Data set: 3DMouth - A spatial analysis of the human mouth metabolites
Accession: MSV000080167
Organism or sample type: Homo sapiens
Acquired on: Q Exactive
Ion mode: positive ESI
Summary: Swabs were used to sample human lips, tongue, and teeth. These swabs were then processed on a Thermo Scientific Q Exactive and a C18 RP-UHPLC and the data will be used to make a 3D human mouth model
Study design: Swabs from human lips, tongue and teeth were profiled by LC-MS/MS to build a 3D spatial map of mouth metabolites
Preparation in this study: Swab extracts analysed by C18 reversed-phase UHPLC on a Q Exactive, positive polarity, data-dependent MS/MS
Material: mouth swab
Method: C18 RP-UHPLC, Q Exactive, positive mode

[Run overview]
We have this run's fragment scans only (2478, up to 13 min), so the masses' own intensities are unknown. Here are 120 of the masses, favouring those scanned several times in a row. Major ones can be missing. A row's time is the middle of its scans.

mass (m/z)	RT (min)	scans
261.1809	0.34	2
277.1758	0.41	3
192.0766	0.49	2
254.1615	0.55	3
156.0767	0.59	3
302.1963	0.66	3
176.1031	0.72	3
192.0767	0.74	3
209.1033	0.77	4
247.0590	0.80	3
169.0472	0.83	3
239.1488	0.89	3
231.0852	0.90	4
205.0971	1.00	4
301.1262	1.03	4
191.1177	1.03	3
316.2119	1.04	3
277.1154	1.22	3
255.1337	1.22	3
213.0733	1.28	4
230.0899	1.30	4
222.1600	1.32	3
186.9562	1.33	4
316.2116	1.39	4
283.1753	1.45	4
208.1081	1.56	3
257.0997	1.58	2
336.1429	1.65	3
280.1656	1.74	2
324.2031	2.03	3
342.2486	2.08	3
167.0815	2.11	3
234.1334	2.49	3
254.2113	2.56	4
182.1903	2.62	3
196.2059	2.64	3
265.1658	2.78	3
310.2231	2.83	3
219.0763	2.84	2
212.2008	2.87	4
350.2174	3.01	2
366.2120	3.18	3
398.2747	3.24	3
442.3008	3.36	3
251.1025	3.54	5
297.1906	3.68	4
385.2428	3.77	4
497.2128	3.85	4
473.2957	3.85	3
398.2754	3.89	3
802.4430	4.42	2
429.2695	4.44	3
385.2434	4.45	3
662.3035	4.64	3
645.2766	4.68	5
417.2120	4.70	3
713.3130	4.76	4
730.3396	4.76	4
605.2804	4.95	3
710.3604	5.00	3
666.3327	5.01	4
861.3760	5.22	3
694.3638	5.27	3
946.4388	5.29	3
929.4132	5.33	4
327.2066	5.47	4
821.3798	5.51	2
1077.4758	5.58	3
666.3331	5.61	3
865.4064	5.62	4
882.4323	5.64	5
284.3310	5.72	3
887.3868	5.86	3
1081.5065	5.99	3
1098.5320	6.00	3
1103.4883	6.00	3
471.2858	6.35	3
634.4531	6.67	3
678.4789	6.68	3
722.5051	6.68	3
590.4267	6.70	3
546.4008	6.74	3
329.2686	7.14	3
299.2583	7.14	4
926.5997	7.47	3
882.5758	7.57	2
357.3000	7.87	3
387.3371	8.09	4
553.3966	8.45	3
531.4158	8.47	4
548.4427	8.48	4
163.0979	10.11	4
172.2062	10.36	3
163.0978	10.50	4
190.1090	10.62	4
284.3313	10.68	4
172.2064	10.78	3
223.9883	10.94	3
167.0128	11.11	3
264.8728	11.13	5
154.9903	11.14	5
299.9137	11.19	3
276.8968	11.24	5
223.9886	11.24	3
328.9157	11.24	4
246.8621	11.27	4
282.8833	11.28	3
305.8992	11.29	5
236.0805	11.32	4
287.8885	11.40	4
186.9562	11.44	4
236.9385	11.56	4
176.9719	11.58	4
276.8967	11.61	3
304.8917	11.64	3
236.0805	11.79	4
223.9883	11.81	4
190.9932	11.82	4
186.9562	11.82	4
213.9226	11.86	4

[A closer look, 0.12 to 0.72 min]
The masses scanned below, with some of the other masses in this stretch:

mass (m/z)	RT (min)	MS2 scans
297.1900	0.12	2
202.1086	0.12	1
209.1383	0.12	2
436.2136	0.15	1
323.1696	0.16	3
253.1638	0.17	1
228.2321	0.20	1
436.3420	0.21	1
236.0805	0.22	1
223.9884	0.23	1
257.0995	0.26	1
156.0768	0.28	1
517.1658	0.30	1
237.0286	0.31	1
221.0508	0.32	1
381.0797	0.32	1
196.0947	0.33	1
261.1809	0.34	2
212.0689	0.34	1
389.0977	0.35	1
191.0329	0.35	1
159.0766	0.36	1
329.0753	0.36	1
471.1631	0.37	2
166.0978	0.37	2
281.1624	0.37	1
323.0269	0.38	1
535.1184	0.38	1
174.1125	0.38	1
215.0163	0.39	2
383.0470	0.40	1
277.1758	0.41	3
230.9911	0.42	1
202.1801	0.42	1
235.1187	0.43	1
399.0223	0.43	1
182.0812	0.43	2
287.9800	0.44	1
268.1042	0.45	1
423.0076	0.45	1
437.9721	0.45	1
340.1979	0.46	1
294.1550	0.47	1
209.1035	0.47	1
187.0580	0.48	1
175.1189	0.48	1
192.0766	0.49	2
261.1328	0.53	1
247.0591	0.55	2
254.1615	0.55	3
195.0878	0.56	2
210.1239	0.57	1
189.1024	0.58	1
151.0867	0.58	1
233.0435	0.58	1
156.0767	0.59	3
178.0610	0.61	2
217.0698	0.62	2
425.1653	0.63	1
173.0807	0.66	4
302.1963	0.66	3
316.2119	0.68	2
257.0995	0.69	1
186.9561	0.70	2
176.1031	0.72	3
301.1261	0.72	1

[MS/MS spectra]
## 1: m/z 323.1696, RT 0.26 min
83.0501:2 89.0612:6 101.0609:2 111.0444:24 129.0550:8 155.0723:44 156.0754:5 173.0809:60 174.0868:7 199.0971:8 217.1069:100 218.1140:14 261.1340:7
Ion formula C14H27O8+; adduct and structure open. (p = 0.98). Class: Fatty Acyls.
Annotated peaks:
261.1340 C12H21O6+ (C2H6O2 lost)
217.1069 C10H17O5+
129.0550 C6H9O3+
111.0444 C6H7O2+

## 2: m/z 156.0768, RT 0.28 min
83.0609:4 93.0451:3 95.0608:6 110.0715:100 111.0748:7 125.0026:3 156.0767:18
Ion formula C6H10N3O2+; adduct and structure open. (p = 1.00). Class: Carboxylic acids and derivatives.
Annotated peaks:
156.0767 C6H10N3O2+ (precursor)
110.0715 C5H8N3+ (CH2O2 lost)
95.0608 C5H7N2+ (CH3NO2 lost)
83.0609 C4H7N2+ (C2H3NO2 lost)

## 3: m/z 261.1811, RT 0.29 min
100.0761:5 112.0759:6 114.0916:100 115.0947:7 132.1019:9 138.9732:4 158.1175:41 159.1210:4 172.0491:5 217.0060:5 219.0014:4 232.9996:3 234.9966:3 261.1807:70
Likely formula C12H24N2O4 ([M+H]+, ion C12H25N2O4+). (p = 0.95).
Candidates for C12H24N2O4 [M+H]+, with the chance of each:
[O-][N+]1(CCOCCN2CCOCC2)CCOCC1 (in silico) (0.12)
not listed (0.88)
Annotated peaks:
261.1807 C12H25N2O4+ (precursor)
158.1175 C8H16NO2+
132.1019 C6H14NO2+
114.0916 C6H12NO+
112.0759 C6H10NO+
100.0761 C5H10NO+

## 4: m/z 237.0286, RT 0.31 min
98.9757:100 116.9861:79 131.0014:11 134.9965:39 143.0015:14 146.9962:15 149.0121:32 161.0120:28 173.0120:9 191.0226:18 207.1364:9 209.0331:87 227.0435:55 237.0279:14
Likely calcium adduct ion: CaC6H13O7+. (p = 0.93)

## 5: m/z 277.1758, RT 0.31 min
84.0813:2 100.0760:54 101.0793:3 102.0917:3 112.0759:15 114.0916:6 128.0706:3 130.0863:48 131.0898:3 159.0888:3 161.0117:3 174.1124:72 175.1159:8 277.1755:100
Likely formula C12H24N2O5 ([M+H]+, ion C12H25N2O5+). (p = 0.92). Class: Oxazinanes.
Candidates for C12H24N2O5 [M+H]+, with the chance of each:
[O-][N+]1(CCOCC[N+]2([O-])CCOCC2)CCOCC1 (in silico) (0.15)
4-[2-(2-morpholin-4-yloxyethoxy)ethoxy]morpholine, C(CON1CCOCC1)OCCON1CCOCC1 (0.04)
not listed (0.81)
Annotated peaks:
277.1755 C12H25N2O5+ (precursor)
174.1124 C8H16NO3+
130.0863 C6H12NO2+
114.0916 C6H12NO+
112.0759 C6H10NO+
102.0917 C5H12NO+
100.0760 C5H10NO+

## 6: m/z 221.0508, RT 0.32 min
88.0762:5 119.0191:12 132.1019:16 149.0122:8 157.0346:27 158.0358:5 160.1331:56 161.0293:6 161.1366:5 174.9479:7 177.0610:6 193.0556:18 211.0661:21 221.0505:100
Losses from the precursor: CO to 193.0556, CO2 to 177.0610, CH2O2 + H2O to 157.0346. Formula: undetermined. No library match.

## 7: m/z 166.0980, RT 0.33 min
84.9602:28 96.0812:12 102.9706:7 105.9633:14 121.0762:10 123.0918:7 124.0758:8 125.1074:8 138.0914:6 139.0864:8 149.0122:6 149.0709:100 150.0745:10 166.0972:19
Likely formula C8H11N3O ([M+H]+, ion C8H12N3O+). (p = 0.95).
Candidates for C8H11N3O [M+H]+, with the chance of each:
(3-amino-4-methylphenyl)urea, Cc1ccc(NC(N)=O)cc1N (0.17)
(5-amino-2-methylphenyl)urea, Cc1ccc(N)cc1NC(N)=O (0.03)
not listed (0.80)
Annotated peaks:
166.0972 C8H12N3O+ (precursor)
149.0709 C8H9N2O+ (NH3 lost)
139.0864 C7H11N2O+ (HCN lost)
124.0758 C7H10NO+ (CH2N2 lost)
123.0918 C7H11N2+ (HNCO lost)
121.0762 C7H9N2+ (CH3NO lost)
96.0812 C6H10N+ (C2H2N2O lost)

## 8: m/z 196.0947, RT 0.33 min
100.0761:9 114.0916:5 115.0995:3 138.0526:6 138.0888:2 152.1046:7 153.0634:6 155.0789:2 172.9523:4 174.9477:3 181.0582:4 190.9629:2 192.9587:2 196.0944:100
Ion formula C8H15NNaO3+; adduct and structure open. This ion alone may not settle the call. (p = 0.98).
Annotated peaks:
196.0944 C8H15NNaO3+ (precursor)
152.1046 C7H15NNaO+ (CO2 lost)
138.0888 C6H13NNaO+ (C2H2O2 lost)
138.0526 C5H9NNaO2+ (C3H6O lost)
114.0916 C6H12NO+ (C2H3NaO2 lost)
100.0761 C5H10NO+ (C3H5NaO2 lost)

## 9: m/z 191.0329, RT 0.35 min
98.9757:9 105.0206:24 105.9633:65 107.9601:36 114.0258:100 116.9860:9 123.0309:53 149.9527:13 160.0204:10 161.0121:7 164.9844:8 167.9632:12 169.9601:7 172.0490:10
Formula: undetermined. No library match.

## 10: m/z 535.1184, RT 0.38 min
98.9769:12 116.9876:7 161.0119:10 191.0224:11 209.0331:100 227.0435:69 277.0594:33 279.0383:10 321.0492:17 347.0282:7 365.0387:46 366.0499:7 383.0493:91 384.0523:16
Ion formula probably C23H24N6NaO4S2+. (p = 0.58).
Candidates for C23H24N6O4S2 [M+Na]+, with the chance of each:
CCn1c(SCC(=O)Nc2ccc(S(=O)(=O)Nc3onc(C)c3C)cc2)nnc1-c1ccccc1 (0.38)
not listed (0.62)
Annotated peaks:
98.9769 C3HNOS+•

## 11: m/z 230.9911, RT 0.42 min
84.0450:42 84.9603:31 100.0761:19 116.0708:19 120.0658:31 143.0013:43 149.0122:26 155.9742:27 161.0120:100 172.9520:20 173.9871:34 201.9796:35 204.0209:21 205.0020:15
Formula: undetermined. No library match.

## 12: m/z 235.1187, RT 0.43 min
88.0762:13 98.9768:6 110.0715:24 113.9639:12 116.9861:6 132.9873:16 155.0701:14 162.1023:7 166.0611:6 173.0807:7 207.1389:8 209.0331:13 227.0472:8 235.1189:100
Tentatively Cyclo(his-pro), O=C1C(Cc2cnc[nH]2)N=C(O)C2CCCN12 (C11H14N4O2, [M+H]+).

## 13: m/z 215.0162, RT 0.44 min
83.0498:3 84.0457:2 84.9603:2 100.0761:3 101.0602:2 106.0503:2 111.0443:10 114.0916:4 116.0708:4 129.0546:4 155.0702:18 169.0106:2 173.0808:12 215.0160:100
Ion formula probably C6H8NaO7+. This spectrum alone may not be enough to confirm it.

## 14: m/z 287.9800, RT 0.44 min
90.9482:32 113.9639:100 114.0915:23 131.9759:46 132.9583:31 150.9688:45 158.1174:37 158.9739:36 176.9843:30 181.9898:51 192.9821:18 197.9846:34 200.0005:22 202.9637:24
Reads as inorganic or metal-containing ion. (p = 0.80)

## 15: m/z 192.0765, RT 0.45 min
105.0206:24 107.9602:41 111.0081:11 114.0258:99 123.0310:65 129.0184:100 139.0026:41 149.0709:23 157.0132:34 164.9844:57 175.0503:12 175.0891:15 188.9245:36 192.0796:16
Ion formula probably C9H10N3O2+. Some main peaks are unassigned, so the spectrum may be mixed.

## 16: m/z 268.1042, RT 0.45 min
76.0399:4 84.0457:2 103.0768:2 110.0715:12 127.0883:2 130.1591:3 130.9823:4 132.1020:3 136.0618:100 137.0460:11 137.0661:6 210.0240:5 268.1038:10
[M+H]+ of C10H13N5O4, probably Adenosine, Nc1ncnc2c1ncn2C1OC(CO)C(O)C1O. (p = 0.89). Class: Purine nucleosides.
Candidates for C10H13N5O4 [M+H]+, with the chance of each:
Adenosine, Nc1ncnc2c1ncn2C1OC(CO)C(O)C1O (0.89)
not listed (0.11)
Annotated peaks:
268.1038 C10H14N5O4+ (precursor)
137.0460 C5H5N4O+
136.0618 C5H6N5+ protonated adenine
110.0715 C5H8N3+

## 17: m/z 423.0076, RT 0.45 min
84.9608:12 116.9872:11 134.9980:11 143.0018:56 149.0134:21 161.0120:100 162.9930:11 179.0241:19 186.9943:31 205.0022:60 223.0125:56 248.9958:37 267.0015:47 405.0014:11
Reads as metal adduct ion. (p = 0.62)

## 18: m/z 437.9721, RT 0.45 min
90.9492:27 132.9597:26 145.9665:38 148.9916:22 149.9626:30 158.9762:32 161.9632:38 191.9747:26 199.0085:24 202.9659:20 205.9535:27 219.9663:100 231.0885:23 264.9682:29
Reads as inorganic or metal-containing ion. (p = 0.65)

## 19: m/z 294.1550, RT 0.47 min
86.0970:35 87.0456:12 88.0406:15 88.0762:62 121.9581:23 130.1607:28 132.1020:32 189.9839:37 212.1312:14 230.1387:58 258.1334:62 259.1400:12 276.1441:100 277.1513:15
Likely formula C12H23NO7 ([M+H]+, ion C12H24NO7+). (p = 0.84). Class: Carboxylic acids and derivatives.
Annotated peaks:
276.1441 C12H22NO6+ (H2O lost)
258.1334 C12H20NO5+ (2 H2O lost)
230.1387 C11H20NO4+ (CH2O2 + H2O lost)
132.1020 C6H14NO2+
88.0762 C4H10NO+
86.0970 C5H12N+

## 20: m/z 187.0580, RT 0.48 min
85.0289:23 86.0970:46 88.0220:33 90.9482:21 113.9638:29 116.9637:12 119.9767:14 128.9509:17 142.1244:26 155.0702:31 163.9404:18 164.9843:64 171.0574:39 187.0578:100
Formula: undetermined. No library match.

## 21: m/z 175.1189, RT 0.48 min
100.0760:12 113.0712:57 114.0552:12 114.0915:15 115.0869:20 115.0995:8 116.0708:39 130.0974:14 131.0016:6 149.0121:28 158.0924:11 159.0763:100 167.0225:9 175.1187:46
Ion formula C6H15N4O2+; adduct and structure open. (p = 0.92).
Annotated peaks:
175.1187 C6H15N4O2+ (precursor)
158.0924 C6H12N3O2+ (NH3 lost)
130.0974 C5H12N3O+ (CH3NO lost)
116.0708 C5H10NO2+ (CH5N3 lost)
115.0869 C5H11N2O+ (CH4N2O lost)
114.0552 C5H8NO2+ (CH7N3 lost)
113.0712 C5H9N2O+ (CH6N2O lost)
100.0760 C5H10NO+ (CH5N3O lost)

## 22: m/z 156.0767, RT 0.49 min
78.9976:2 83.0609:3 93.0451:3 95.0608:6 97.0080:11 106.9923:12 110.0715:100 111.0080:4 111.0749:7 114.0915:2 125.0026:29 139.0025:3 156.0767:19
[M+H]+ of C6H9N3O2: histidine, NC(Cc1c[nH]cn1)C(=O)O. (p = 0.94). Class: Carboxylic acids and derivatives.
Candidates for C6H9N3O2 [M+H]+, with the chance of each:
histidine, NC(Cc1c[nH]cn1)C(=O)O (0.94)
not listed (0.06)
Annotated peaks:
156.0767 C6H10N3O2+ (precursor)
110.0715 C5H8N3+ histidine immonium
95.0608 C5H7N2+ (CH3NO2 lost)

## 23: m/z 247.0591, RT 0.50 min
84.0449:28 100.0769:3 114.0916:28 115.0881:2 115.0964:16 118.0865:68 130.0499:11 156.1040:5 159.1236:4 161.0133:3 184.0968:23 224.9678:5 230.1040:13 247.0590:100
Ion formula probably C9H12KN4O2+. This ion alone may not settle the call.

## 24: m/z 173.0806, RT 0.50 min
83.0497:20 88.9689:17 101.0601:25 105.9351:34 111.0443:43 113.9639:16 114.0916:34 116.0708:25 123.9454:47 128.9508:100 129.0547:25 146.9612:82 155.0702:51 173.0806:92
Ion formula C8H13O4+; adduct and structure open. A better scan would help confirm this. Some main peaks are unassigned, so the spectrum may be mixed.

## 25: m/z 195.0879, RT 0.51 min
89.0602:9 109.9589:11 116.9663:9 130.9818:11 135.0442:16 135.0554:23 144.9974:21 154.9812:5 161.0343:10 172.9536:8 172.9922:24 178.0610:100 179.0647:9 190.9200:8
Ion formula C8H11N4O2+; adduct and structure open. (p = 1.00).
Candidates for C8H10N4O2 [M+H]+, with the chance of each:
[3-(carbamoylamino)phenyl]urea, NC(=O)Nc1cccc(NC(N)=O)c1 (0.38)
3-(2-carbamoylhydrazinyl)benzamide, NC(=O)NNc1cccc(C(N)=O)c1 (0.04)
not listed (0.58)
Annotated peaks:
178.0610 C8H8N3O2+ (NH3 lost)
135.0554 C7H7N2O+ (CH4N2O lost)

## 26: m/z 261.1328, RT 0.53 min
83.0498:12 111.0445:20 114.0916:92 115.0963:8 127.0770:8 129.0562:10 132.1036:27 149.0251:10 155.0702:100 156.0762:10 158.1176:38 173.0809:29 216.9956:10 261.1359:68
Ion formula probably C13H17N4O2+. Possibly formed in the source. (p = 0.89).
Annotated peaks:
261.1359 C13H17N4O2+ (precursor)
114.0916 C6H12NO+
111.0445 C6H7O2+
83.0498 C5H7O+

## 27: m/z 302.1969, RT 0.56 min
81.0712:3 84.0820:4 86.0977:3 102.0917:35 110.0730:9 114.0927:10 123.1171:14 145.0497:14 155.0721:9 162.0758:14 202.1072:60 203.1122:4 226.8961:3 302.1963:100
Tentatively CC1(C)CC(O)CC(C)(C)N1CCOC(=O)CCC(=O)O (C15H27NO5, [M+H]+). (p = 0.51).
Candidates for C15H27NO5 [M+H]+, with the chance of each:
CC1(C)CC(O)CC(C)(C)N1CCOC(=O)CCC(=O)O (0.51)
not listed (0.49)
Annotated peaks:
302.1963 C15H28NO5+ (precursor)
202.1072 C9H16NO4+
162.0758 C6H12NO4+
145.0497 C6H9O4+
123.1171 C9H15+
102.0917 C5H12NO+
84.0820 C5H10N+

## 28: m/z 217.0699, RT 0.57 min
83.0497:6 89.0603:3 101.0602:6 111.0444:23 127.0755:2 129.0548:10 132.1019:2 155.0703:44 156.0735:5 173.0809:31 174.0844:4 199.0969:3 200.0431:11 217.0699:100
Ion formula C8H10N4NaO2+; adduct and structure open. This ion alone may not settle the call. (p = 0.97).
Annotated peaks:
217.0699 C8H10N4NaO2+ (precursor)
200.0431 C8H7N3NaO2+ (NH3 lost)
129.0548 C7H8NNa+•
111.0444 C6H7O2+
101.0602 C5H9O2+
83.0497 C5H7O+

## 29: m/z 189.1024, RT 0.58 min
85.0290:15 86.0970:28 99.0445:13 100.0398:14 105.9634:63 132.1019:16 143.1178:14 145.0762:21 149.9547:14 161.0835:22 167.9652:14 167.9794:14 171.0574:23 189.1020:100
Likely formula C11H12N2O ([M+H]+, ion C11H13N2O+). Some main peaks are unassigned, so the spectrum may be mixed.

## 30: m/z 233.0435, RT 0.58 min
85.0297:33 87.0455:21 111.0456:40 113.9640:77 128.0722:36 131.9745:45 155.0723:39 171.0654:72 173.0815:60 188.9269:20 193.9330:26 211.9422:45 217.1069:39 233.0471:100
Formula: undetermined. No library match.

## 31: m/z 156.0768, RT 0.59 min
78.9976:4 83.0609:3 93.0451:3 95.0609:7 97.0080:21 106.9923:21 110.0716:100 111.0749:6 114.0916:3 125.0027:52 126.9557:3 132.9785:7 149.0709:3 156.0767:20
[M+H]+ of C6H9N3O2: histidine, NC(Cc1c[nH]cn1)C(=O)O. (p = 0.92). Class: Carboxylic acids and derivatives.
Candidates for C6H9N3O2 [M+H]+, with the chance of each:
histidine, NC(Cc1c[nH]cn1)C(=O)O (0.92)
not listed (0.08)
Annotated peaks:
156.0767 C6H10N3O2+ (precursor)
110.0716 C5H8N3+ histidine immonium
95.0609 C5H7N2+ (CH3NO2 lost)

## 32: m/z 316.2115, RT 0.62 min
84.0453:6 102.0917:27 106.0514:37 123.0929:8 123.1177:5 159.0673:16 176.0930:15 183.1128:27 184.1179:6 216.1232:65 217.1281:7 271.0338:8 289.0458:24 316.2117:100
Ion formula probably C16H30NO5+.

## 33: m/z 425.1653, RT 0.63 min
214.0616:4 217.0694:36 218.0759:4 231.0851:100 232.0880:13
Formula candidates: C22H25N4O3S+ 0.09. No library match.

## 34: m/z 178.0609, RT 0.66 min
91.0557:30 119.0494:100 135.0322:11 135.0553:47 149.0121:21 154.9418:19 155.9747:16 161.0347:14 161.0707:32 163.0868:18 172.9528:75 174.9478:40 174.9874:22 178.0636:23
Ion formula C8H8N3O2+; adduct and structure open.

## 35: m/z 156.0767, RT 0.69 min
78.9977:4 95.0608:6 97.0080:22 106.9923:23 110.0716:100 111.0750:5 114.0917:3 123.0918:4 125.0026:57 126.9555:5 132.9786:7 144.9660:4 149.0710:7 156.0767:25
[M+H]+ of C6H9N3O2: histidine, NC(Cc1c[nH]cn1)C(=O)O.

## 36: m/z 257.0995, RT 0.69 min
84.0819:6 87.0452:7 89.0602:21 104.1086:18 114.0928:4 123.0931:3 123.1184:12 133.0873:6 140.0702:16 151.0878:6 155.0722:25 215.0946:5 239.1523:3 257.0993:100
Fragments with one fitting formula: 89.0602 C4H9O2+, 87.0452 C4H7O2+. Commonly read as 89.0602 (polyethylene glycol unit), though other structures fit. Formula: undetermined. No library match.

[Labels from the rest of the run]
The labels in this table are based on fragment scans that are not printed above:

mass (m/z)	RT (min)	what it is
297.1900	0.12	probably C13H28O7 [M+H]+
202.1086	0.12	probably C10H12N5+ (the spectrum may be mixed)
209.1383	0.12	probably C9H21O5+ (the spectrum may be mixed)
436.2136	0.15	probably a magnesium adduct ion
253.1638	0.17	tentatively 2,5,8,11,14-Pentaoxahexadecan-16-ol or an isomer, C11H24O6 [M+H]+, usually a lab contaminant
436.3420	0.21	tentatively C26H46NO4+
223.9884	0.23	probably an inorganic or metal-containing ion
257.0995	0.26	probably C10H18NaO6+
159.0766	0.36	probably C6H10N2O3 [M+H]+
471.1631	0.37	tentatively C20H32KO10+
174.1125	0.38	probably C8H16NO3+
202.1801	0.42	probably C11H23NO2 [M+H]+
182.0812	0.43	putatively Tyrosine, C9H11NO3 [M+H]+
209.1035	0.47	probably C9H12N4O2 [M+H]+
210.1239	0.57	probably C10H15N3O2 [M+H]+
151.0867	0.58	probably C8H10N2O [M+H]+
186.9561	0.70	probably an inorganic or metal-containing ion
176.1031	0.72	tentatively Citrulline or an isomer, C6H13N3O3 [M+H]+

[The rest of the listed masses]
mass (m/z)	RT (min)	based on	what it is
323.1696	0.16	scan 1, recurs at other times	C14H27O8+ (perhaps background, or a peak's tail)
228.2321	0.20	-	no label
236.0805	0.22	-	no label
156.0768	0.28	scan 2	C6H10N3O2+
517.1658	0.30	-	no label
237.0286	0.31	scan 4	probably a calcium adduct ion
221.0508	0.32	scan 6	no label
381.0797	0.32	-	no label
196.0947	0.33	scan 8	probably C8H15NNaO3+
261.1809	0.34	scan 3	probably C12H24N2O4 [M+H]+
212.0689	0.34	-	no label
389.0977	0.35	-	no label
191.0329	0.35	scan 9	no label
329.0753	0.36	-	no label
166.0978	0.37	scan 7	probably C8H11N3O [M+H]+
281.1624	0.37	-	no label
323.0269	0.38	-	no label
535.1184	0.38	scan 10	tentatively C23H24N6NaO4S2+
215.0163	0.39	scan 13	tentatively C6H8NaO7+
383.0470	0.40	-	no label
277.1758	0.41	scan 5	probably C12H24N2O5 [M+H]+
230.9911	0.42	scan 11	no label
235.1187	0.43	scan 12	tentatively Cyclo(his-pro), C11H14N4O2 [M+H]+
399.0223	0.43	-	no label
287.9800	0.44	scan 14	probably an inorganic or metal-containing ion
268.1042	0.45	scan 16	likely Adenosine, C10H13N5O4 [M+H]+
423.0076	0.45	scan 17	probably a metal adduct ion
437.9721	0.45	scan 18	probably an inorganic or metal-containing ion
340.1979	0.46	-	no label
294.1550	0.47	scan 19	probably C12H23NO7 [M+H]+
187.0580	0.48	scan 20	no label
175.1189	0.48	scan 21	C6H15N4O2+
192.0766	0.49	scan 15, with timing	probably [M+H-NH3]+ of the molecule that gives 209.1035 (C9H12N4O2)
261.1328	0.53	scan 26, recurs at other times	tentatively C13H17N4O2+ (perhaps background, or a peak's tail)
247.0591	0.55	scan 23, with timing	probably [M+K]+ of the molecule that gives 209.1035 (C9H12N4O2)
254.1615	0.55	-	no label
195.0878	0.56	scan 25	C8H11N4O2+
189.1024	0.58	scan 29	probably C11H12N2O [M+H]+ (the spectrum may be mixed)
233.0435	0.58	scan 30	no label
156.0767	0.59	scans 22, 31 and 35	histidine, C6H9N3O2 [M+H]+
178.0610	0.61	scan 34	probably C8H8N3O2+
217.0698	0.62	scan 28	probably C8H10N4NaO2+
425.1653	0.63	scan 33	no label
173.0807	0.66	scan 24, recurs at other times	probably C8H13O4+ (the spectrum may be mixed) (perhaps background, or a peak's tail)
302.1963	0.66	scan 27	tentatively CC1(C)CC(O)CC(C)(C)N1CCOC(=O)CCC(=O)O, C15H27NO5 [M+H]+, usually a lab contaminant
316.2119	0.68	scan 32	tentatively C16H30NO5+
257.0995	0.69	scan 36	no label
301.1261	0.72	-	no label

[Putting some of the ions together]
- At 0.47 min, 3 masses probably come from one molecule, C9H12N4O2: 209.1035 [M+H]+, 247.0591 [M+K]+ and 192.0766 [M+H-NH3]+.